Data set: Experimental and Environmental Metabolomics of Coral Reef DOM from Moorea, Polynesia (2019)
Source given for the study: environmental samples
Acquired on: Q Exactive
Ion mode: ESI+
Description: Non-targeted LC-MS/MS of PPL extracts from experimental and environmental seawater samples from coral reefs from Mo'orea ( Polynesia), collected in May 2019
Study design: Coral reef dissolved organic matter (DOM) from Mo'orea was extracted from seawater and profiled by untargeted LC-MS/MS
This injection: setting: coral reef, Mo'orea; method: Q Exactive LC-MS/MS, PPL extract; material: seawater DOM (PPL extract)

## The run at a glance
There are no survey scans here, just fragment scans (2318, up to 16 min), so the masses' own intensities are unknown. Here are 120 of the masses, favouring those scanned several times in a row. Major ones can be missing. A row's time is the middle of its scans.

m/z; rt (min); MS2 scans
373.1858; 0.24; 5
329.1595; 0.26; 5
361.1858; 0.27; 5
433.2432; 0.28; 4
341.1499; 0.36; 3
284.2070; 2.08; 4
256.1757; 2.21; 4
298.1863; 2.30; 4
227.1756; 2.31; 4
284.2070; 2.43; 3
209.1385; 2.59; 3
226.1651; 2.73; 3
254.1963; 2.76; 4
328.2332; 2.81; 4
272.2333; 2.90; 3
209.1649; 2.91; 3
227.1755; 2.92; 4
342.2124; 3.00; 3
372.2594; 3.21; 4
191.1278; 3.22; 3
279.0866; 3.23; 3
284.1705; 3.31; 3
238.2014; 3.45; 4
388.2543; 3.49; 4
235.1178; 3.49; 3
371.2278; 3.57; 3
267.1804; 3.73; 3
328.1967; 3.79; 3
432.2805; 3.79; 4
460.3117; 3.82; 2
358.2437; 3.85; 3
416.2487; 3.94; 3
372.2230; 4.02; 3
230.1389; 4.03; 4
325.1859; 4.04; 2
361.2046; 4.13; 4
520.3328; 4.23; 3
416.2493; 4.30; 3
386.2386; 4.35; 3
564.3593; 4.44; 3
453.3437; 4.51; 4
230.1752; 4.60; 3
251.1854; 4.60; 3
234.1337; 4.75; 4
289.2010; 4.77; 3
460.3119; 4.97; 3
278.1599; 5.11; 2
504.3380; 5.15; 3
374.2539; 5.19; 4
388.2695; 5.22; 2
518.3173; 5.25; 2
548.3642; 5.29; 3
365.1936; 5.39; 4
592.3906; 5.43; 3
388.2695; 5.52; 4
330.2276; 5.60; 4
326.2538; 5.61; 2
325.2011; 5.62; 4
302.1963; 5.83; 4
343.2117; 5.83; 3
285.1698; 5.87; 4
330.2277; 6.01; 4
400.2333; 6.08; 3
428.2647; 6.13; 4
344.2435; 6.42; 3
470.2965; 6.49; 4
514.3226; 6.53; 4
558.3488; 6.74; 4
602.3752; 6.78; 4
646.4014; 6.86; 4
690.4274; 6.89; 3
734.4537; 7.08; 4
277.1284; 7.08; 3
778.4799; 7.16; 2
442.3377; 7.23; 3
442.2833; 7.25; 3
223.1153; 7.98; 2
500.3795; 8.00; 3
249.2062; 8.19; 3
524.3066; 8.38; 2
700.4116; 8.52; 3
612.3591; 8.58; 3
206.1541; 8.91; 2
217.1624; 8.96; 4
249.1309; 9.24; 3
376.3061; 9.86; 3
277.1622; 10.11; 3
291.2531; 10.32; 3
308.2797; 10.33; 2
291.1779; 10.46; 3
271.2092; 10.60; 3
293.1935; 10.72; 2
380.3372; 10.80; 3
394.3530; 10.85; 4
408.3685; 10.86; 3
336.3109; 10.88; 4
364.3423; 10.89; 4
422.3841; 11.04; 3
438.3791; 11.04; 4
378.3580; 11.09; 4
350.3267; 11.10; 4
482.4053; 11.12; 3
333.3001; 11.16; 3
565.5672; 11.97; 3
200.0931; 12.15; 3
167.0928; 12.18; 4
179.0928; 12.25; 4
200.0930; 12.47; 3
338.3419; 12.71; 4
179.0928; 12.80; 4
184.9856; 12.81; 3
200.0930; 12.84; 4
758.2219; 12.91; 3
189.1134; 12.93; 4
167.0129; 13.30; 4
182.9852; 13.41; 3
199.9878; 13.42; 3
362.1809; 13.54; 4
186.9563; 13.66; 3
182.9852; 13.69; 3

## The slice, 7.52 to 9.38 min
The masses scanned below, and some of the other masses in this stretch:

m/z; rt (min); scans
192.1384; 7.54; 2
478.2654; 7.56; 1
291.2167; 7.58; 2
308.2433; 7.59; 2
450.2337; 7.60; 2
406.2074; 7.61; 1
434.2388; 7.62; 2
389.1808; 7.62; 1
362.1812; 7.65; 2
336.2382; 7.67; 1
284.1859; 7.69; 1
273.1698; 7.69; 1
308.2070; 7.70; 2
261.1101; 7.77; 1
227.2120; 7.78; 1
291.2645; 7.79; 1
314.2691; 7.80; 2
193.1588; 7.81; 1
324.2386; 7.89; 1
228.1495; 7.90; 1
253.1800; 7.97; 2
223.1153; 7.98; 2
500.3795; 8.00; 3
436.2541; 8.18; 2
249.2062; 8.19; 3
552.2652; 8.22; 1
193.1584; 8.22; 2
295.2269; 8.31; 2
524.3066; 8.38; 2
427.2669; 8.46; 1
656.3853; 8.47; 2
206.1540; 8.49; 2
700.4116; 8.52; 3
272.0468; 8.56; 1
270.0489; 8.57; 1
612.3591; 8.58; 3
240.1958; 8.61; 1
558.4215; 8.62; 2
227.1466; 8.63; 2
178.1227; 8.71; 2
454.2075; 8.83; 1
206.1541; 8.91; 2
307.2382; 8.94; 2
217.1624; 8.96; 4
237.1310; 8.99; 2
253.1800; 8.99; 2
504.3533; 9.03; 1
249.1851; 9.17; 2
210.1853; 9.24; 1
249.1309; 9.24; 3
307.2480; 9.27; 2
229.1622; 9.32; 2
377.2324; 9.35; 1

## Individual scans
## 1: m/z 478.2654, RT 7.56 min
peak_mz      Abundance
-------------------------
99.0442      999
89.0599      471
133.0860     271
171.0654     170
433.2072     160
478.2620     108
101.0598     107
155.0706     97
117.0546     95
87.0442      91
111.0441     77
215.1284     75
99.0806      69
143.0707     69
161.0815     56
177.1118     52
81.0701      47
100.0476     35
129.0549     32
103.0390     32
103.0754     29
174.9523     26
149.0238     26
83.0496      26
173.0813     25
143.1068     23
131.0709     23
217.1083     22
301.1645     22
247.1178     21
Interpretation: Likely formula C22H36O10 ([M+NH4]+, ion C22H40NO10+). A better scan would help confirm this.
Peak assignments:
81.0701 = C6H9+
87.0442 = C4H7O2+
89.0599 = C4H9O2+
99.0442 = C5H7O2+
99.0806 = C6H11O+
101.0598 = C5H9O2+
111.0441 = C6H7O2+
117.0546 = C5H9O3+
133.0860 = C6H13O3+
143.0707 = C7H11O3+
155.0706 = C8H11O3+
161.0815 = C7H13O4+
171.0654 = C8H11O4+
177.1118 = C8H17O4+
215.1284 = C11H19O4+
433.2072 = C20H33O10+ (C2H7N lost)
478.2620 = C22H40NO10+ (precursor)

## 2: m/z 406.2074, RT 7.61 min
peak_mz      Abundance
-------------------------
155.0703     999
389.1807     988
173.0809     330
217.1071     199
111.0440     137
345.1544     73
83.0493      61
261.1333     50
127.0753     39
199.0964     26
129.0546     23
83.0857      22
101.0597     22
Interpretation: [M+NH4]+ of C18H28O9; best candidate, uncertain: 1,4,7,14,17-pentaoxacyclotricosane-8,13,18,23-tetrone, O=C1CCCCC(=O)OCCOC(=O)CCCCC(=O)OCCOCCO1. Class: Carboxylic acids and derivatives.
Peak assignments:
83.0493 = C5H7O+
111.0440 = C6H7O2+
155.0703 = C8H11O3+
173.0809 = C8H13O4+
217.1071 = C10H17O5+
261.1333 = C12H21O6+
345.1544 = C16H25O8+ (C2H7NO lost)
389.1807 = C18H29O9+ (NH3 lost)
Chance of each structure for C18H28O9 [M+NH4]+:
1,4,7,14,17-pentaoxacyclotricosane-8,13,18,23-tetrone, O=C1CCCCC(=O)OCCOC(=O)CCCCC(=O)OCCOCCO1 64%
something else 36%

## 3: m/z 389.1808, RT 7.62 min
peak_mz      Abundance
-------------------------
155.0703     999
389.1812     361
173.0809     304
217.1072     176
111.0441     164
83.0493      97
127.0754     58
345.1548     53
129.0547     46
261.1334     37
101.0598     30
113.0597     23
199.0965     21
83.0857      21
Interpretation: Appears at about the same time as scan 2, and together they fit one molecule, C18H28O9, as [M+NH4]+ there and [M+H]+ here. So this ion is probably C18H29O9+.
Peak assignments:
83.0493 = C5H7O+
111.0441 = C6H7O2+
127.0754 = C7H11O2+
129.0547 = C6H9O3+
155.0703 = C8H11O3+
173.0809 = C8H13O4+
217.1072 = C10H17O5+
345.1548 = C16H25O8+ (C2H4O lost)
389.1812 = C18H29O9+ (precursor)

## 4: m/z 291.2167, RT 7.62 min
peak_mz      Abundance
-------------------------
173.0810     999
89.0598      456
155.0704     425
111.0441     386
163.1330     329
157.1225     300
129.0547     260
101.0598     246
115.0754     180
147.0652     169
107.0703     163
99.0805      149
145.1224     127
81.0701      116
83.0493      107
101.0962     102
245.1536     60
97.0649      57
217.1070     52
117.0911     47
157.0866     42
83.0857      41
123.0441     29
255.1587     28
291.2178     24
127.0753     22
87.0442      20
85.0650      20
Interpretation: Ion formula probably C15H31O5+.
Peak assignments:
81.0701 = C6H9+
83.0493 = C5H7O+
83.0857 = C6H11+
89.0598 = C4H9O2+
97.0649 = C6H9O+
99.0805 = C6H11O+
101.0598 = C5H9O2+
101.0962 = C6H13O+
107.0703 = C4H11O3+
111.0441 = C6H7O2+
115.0754 = C6H11O2+
117.0911 = C6H13O2+
129.0547 = C6H9O3+
145.1224 = C8H17O2+
147.0652 = C6H11O4+
155.0704 = C8H11O3+
157.0866 = C8H13O3+
157.1225 = C9H17O2+
163.1330 = C8H19O3+
291.2178 = C15H31O5+ (precursor)

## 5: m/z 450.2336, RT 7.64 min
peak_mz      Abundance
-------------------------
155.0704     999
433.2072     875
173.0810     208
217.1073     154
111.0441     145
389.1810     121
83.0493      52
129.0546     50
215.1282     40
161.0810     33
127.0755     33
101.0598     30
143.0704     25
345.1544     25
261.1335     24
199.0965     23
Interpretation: Likely 1,4,7,14,17,20-hexaoxacyclohexacosane-8,13,21,26-tetrone, O=C1CCCCC(=O)OCCOCCOC(=O)CCCCC(=O)OCCOCCO1 (C20H32O10, [M+NH4]+).
Peak assignments:
83.0493 = C5H7O+
111.0441 = C6H7O2+
129.0546 = C6H9O3+
155.0704 = C8H11O3+
173.0810 = C8H13O4+
215.1282 = C11H19O4+
217.1073 = C10H17O5+
389.1810 = C18H29O9+ (C2H7NO lost)
433.2072 = C20H33O10+ (NH3 lost)
Chance of each structure for C20H32O10 [M+NH4]+:
1,4,7,14,17,20-hexaoxacyclohexacosane-8,13,21,26-tetrone, O=C1CCCCC(=O)OCCOCCOC(=O)CCCCC(=O)OCCOCCO1 73%
something else 27%

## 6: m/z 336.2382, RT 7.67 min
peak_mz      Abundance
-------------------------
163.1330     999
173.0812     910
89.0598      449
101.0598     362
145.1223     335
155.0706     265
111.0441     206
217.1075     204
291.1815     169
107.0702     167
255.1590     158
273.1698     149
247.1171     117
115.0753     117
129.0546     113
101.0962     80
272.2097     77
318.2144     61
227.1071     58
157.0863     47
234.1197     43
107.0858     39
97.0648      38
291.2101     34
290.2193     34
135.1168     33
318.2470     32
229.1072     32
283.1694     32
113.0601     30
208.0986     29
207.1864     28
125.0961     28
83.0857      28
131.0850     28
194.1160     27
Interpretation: Likely formula C16H30O6 ([M+NH4]+, ion C16H34NO6+).
Peak assignments:
89.0598 = C4H9O2+
101.0598 = C5H9O2+
101.0962 = C6H13O+
107.0702 = C4H11O3+
111.0441 = C6H7O2+
115.0753 = C6H11O2+
129.0546 = C6H9O3+
145.1223 = C8H17O2+
155.0706 = C8H11O3+
157.0863 = C8H13O3+
163.1330 = C8H19O3+
173.0812 = C8H13O4+
255.1590 = C14H23O4+
273.1698 = C14H25O5+
Chance of each structure for C16H30O6 [M+NH4]+:
6-[2-(2-hexoxyethoxy)ethoxy]-6-oxohexanoic acid, CCCCCCOCCOCCOC(=O)CCCCC(=O)O 15%
CCCCOCCOCCOC(=O)CCCCC(=O)OCC (in silico) 4%
something else 81%

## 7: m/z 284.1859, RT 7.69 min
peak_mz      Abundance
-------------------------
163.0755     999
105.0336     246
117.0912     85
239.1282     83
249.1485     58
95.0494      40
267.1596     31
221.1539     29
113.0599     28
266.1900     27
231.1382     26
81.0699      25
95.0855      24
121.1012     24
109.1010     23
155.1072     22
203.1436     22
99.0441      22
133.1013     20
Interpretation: Likely formula C15H22O4 ([M+NH4]+, ion C15H26NO4+). Some main peaks are unassigned, so the spectrum may be mixed.

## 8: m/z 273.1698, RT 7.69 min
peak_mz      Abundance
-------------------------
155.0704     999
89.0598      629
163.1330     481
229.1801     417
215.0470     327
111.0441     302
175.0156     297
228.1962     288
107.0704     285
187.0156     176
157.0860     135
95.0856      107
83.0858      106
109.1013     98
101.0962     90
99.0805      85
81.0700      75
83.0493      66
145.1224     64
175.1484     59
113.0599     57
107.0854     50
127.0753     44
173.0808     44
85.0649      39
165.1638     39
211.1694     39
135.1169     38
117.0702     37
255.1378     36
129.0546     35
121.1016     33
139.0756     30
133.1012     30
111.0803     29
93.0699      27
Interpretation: Ion formula probably C14H25O5+.
Peak assignments:
81.0700 = C6H9+
83.0493 = C5H7O+
83.0858 = C6H11+
89.0598 = C4H9O2+
95.0856 = C7H11+
99.0805 = C6H11O+
101.0962 = C6H13O+
107.0704 = C4H11O3+
107.0854 = C8H11+
109.1013 = C8H13+
111.0441 = C6H7O2+
113.0599 = C6H9O2+
127.0753 = C7H11O2+
145.1224 = C8H17O2+
155.0704 = C8H11O3+
157.0860 = C8H13O3+
163.1330 = C8H19O3+
173.0808 = C8H13O4+
175.1484 = C13H19+
229.1801 = C13H25O3+ (CO2 lost)
Chance of each structure for C14H26O6 [M+H-H2O]+:
6-[2-(2-butoxyethoxy)ethoxy]-6-oxohexanoic acid, CCCCOCCOCCOC(=O)CCCCC(=O)O 14%
something else 86%

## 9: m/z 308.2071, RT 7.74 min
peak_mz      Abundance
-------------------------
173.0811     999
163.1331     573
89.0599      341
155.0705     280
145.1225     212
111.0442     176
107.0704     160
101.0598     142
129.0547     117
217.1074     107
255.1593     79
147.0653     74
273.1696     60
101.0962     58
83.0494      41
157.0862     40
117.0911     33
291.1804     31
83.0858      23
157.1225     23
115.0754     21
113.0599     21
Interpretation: Composition C14H30NO6+; not identified further.
Peak assignments:
83.0494 = C5H7O+
89.0599 = C4H9O2+
101.0598 = C5H9O2+
101.0962 = C6H13O+
107.0704 = C4H11O3+
111.0442 = C6H7O2+
129.0547 = C6H9O3+
145.1225 = C8H17O2+
147.0653 = C6H11O4+
155.0705 = C8H11O3+
157.0862 = C8H13O3+
163.1331 = C8H19O3+
255.1593 = C14H23O4+ (2 H2O + NH3 lost)
273.1696 = C14H25O5+ (H2O + NH3 lost)

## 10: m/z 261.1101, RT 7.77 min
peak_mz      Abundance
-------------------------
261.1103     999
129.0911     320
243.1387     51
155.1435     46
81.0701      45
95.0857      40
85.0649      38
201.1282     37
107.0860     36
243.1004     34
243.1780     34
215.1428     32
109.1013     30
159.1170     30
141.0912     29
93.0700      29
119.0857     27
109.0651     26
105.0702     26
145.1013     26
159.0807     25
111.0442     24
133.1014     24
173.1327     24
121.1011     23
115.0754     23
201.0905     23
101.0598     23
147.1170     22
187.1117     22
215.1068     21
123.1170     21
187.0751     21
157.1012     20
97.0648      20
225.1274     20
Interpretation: Likely formula C13H18O4 ([M+Na]+, ion C13H18NaO4+). A better scan would help confirm this.
Peak assignments:
81.0701 = C6H9+
85.0649 = C5H9O+
93.0700 = C7H9+
95.0857 = C7H11+
97.0648 = C6H9O+
101.0598 = C5H9O2+
105.0702 = C8H9+
107.0860 = C8H11+
109.0651 = C7H9O+
109.1013 = C8H13+
111.0442 = C6H7O2+
115.0754 = C6H11O2+
119.0857 = C9H11+
121.1011 = C9H13+
123.1170 = C9H15+
129.0911 = C7H13O2+
133.1014 = C10H13+
141.0912 = C8H13O2+
145.1013 = C11H13+
147.1170 = C11H15+
157.1012 = C12H13+
159.0807 = C11H11O+
159.1170 = C12H15+
187.0751 = C12H11O2+
187.1117 = C13H15O+
201.0905 = C13H13O2+
261.1103 = C13H18NaO4+ (precursor)

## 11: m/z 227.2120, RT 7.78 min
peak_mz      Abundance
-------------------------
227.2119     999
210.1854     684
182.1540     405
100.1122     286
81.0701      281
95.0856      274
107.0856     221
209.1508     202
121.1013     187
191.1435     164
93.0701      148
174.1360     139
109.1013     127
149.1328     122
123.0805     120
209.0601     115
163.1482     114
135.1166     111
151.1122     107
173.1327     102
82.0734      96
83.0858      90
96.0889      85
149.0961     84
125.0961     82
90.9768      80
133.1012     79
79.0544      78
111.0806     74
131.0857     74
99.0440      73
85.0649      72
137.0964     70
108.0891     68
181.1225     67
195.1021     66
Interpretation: Likely formula C13H26N2O ([M+H]+, ion C13H27N2O+).
Peak assignments:
79.0544 = C6H7+
81.0701 = C6H9+
83.0858 = C6H11+
85.0649 = C5H9O+
93.0701 = C7H9+
95.0856 = C7H11+
100.1122 = C6H14N+
107.0856 = C8H11+
109.1013 = C8H13+
111.0806 = C7H11O+
121.1013 = C9H13+
123.0805 = C8H11O+
125.0961 = C8H13O+
135.1166 = C10H15+
149.1328 = C11H17+
163.1482 = C12H19+
182.1540 = C11H20NO+ (C2H7N lost)
210.1854 = C13H24NO+ (NH3 lost)
227.2119 = C13H27N2O+ (precursor)

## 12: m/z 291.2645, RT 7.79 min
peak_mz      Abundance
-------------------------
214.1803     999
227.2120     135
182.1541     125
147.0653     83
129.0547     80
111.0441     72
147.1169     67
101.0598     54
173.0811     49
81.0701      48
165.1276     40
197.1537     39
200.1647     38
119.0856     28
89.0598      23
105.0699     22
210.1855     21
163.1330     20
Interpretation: No confident formula. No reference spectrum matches.

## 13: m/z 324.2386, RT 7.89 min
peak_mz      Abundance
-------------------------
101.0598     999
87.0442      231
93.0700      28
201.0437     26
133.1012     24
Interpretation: Tentative formulas, best first: C15H34NO6+ 0.69. Assuming C15H34NO6+: assigned product ions: 101.0598 C5H9O2+, 87.0442 C4H7O2+. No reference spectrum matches.

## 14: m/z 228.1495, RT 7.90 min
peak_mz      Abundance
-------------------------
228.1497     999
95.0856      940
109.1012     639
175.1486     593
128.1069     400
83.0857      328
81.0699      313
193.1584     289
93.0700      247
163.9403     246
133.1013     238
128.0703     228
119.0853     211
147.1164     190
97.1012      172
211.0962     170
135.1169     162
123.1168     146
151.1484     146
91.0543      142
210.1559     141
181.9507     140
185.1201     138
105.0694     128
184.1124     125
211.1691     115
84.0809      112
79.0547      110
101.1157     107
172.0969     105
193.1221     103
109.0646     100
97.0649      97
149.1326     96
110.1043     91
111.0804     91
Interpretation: Ion formula probably C14H18N3+.
Peak assignments:
79.0547 = C6H7+
81.0699 = C6H9+
83.0857 = C6H11+
84.0809 = C5H10N+
91.0543 = C7H7+
93.0700 = C7H9+
95.0856 = C7H11+
97.1012 = C7H13+
105.0694 = C8H9+
109.1012 = C8H13+
119.0853 = C9H11+
123.1168 = C9H15+
133.1013 = C10H13+ (C4H5N3 lost)
135.1169 = C10H15+ (C4H3N3 lost)
147.1164 = C11H15+ (C3H3N3 lost)
184.1124 = C13H14N+ (CH4N2 lost)
185.1201 = C13H15N+•
228.1497 = C14H18N3+ (precursor)

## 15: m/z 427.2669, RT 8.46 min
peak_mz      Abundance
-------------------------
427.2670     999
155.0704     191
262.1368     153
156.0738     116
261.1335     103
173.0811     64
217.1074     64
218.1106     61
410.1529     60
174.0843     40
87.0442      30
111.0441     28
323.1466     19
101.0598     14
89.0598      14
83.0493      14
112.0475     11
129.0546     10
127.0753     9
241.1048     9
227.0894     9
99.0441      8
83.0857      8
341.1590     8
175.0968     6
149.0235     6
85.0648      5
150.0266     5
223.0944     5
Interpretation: Low-mass fragments fit 173.0811 C8H13O4+, 155.0704 C8H11O3+, 129.0546 C6H9O3+, 111.0441 C6H7O2+, 101.0598 C5H9O2+, 89.0598 C4H9O2+, 87.0442 C4H7O2+, 83.0493 C5H7O+. No confident formula. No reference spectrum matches.

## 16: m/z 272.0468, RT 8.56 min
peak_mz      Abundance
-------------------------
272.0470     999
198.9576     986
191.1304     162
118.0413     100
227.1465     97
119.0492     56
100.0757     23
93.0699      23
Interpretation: No confident formula. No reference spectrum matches.

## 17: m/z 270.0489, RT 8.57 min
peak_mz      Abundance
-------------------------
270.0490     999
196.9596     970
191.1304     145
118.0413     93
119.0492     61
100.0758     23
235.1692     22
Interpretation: Likely formula C12H16BrNO ([M+H]+, ion C12H17BrNO+). Class: Benzene and substituted derivatives.
Peak assignments:
119.0492 = C8H7O+
191.1304 = C12H17NO+•
196.9596 = C8H6BrO+ (C4H11N lost)
270.0490 = C12H17BrNO+ (precursor)
Chance of each structure for C12H16BrNO [M+H]+:
4-(bromomethyl)-N,N-diethylbenzamide, CCN(CC)C(=O)c1ccc(CBr)cc1 45%
something else 55%

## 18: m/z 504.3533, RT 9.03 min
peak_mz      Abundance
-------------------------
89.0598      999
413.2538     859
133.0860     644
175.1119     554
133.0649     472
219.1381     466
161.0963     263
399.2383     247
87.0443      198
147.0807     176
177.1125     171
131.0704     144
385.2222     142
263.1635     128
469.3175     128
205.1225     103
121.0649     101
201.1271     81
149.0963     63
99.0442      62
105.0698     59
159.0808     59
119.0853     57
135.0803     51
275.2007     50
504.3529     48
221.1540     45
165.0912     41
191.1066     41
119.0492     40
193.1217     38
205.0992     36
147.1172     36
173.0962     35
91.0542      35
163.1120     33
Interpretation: Likely formula C26H46O8 ([M+NH4]+, ion C26H50NO8+).
Peak assignments:
87.0443 = C4H7O2+
89.0598 = C4H9O2+
99.0442 = C5H7O2+
105.0698 = C8H9+
119.0492 = C8H7O+
119.0853 = C9H11+
121.0649 = C8H9O+
131.0704 = C6H11O3+
133.0649 = C9H9O+
133.0860 = C6H13O3+
135.0803 = C9H11O+
147.0807 = C10H11O+
149.0963 = C10H13O+
159.0808 = C11H11O+
161.0963 = C11H13O+
165.0912 = C10H13O2+
175.1119 = C12H15O+
177.1125 = C8H17O4+
191.1066 = C12H15O2+
201.1271 = C14H17O+
205.1225 = C13H17O2+
219.1381 = C14H19O2+
221.1540 = C14H21O2+
263.1635 = C16H23O3+
275.2007 = C18H27O2+
469.3175 = C26H45O7+ (H2O + NH3 lost)
504.3529 = C26H50NO8+ (precursor)

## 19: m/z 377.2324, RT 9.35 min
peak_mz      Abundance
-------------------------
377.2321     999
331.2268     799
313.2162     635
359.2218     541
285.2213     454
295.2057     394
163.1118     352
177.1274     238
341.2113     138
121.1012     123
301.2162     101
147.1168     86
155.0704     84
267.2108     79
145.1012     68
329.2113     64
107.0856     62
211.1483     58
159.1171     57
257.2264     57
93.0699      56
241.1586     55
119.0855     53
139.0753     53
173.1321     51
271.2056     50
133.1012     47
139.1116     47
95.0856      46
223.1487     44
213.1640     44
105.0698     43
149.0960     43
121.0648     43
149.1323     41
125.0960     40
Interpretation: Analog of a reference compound (C=CC1(C)CC(O)C2(CCC3C(C)(C(=O)O)CCCC3(C)C2=O)C1); mass difference +42.0106, +C2H2O. Ion C22H33O5+, neutral C22H32O5. The formula is firmer than the structure.
Peak assignments:
105.0698 = C8H9+
107.0856 = C8H11+
119.0855 = C9H11+
121.1012 = C9H13+
133.1012 = C10H13+
139.1116 = C9H15O+
145.1012 = C11H13+
147.1168 = C11H15+
149.0960 = C10H13O+
149.1323 = C11H17+
159.1171 = C12H15+
163.1118 = C11H15O+
173.1321 = C13H17+
177.1274 = C12H17O+
211.1483 = C16H19+
271.2056 = C19H27O+
285.2213 = C20H29O+ (C2H4O4 lost)
295.2057 = C21H27O+
313.2162 = C21H29O2+ (CH2O2 + H2O lost)
331.2268 = C21H31O3+ (CH2O2 lost)
341.2113 = C22H29O3+ (2 H2O lost)
359.2218 = C22H31O4+ (H2O lost)
377.2321 = C22H33O5+ (precursor)

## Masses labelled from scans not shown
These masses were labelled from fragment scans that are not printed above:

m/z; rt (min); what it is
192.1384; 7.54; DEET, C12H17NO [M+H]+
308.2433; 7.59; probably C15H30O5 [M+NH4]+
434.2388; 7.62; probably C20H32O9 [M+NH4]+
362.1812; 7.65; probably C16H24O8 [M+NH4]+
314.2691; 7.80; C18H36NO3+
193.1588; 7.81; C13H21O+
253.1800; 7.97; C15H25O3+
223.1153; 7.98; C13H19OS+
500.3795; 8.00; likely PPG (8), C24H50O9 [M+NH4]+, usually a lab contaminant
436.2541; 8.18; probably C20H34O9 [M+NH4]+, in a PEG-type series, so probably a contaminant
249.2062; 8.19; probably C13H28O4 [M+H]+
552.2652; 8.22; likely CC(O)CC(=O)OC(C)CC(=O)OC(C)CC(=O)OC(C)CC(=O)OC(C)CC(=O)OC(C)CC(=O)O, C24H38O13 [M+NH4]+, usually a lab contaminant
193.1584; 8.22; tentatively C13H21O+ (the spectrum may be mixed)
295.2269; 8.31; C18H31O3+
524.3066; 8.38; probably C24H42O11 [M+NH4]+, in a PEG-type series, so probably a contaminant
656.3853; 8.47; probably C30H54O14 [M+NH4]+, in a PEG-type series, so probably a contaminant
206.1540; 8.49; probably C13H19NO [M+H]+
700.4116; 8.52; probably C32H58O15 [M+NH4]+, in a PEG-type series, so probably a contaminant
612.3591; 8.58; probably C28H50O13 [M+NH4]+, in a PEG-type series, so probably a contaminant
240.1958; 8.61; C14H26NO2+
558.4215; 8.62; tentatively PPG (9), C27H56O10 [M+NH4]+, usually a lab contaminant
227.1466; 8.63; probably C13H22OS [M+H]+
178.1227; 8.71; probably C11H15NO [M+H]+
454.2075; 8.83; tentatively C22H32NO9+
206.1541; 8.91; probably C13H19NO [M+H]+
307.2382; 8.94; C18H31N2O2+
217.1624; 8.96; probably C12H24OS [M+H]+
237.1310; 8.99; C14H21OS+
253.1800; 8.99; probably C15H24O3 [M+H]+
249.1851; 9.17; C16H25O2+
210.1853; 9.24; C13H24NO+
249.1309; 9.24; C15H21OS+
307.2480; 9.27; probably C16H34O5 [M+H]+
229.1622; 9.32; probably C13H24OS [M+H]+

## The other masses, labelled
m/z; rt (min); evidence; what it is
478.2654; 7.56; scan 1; probably C22H36O10 [M+NH4]+
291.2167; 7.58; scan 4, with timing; probably [M+H]+ of the molecule that gives 308.2433 (C15H30O5)
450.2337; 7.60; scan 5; likely 1,4,7,14,17,20-hexaoxacyclohexacosane-8,13,21,26-tetrone, C20H32O10 [M+NH4]+, usually a lab contaminant
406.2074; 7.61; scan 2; tentatively 1,4,7,14,17-pentaoxacyclotricosane-8,13,18,23-tetrone, C18H28O9 [M+NH4]+, usually a lab contaminant
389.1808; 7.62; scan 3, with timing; probably [M+H]+ of the molecule that gives 406.2074 (C18H28O9), usually a lab contaminant
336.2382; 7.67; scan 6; probably C16H30O6 [M+NH4]+
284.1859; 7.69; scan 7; probably C15H22O4 [M+NH4]+ (the spectrum may be mixed)
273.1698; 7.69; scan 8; tentatively C14H25O5+
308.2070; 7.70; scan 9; C14H30NO6+
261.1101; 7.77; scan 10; probably C13H18O4 [M+Na]+
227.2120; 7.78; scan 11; probably C13H26N2O [M+H]+
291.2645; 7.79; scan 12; unknown
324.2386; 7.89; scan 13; unknown
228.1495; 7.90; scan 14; tentatively C14H18N3+
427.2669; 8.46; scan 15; unknown
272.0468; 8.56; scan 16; unknown
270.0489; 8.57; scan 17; probably C12H16BrNO [M+H]+
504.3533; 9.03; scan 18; probably C26H46O8 [M+NH4]+
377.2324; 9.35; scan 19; C22H33O5+

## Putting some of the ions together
- At 7.59 min, 2 masses probably come from one molecule, C15H30O5: 308.2433 [M+NH4]+ and 291.2167 [M+H]+.
- At 7.61 min, 2 masses probably come from one molecule, tentatively 1,4,7,14,17-pentaoxacyclotricosane-8,13,18,23-tetrone (C18H28O9), usually a lab contaminant: 406.2074 [M+NH4]+ and 389.1808 [M+H]+.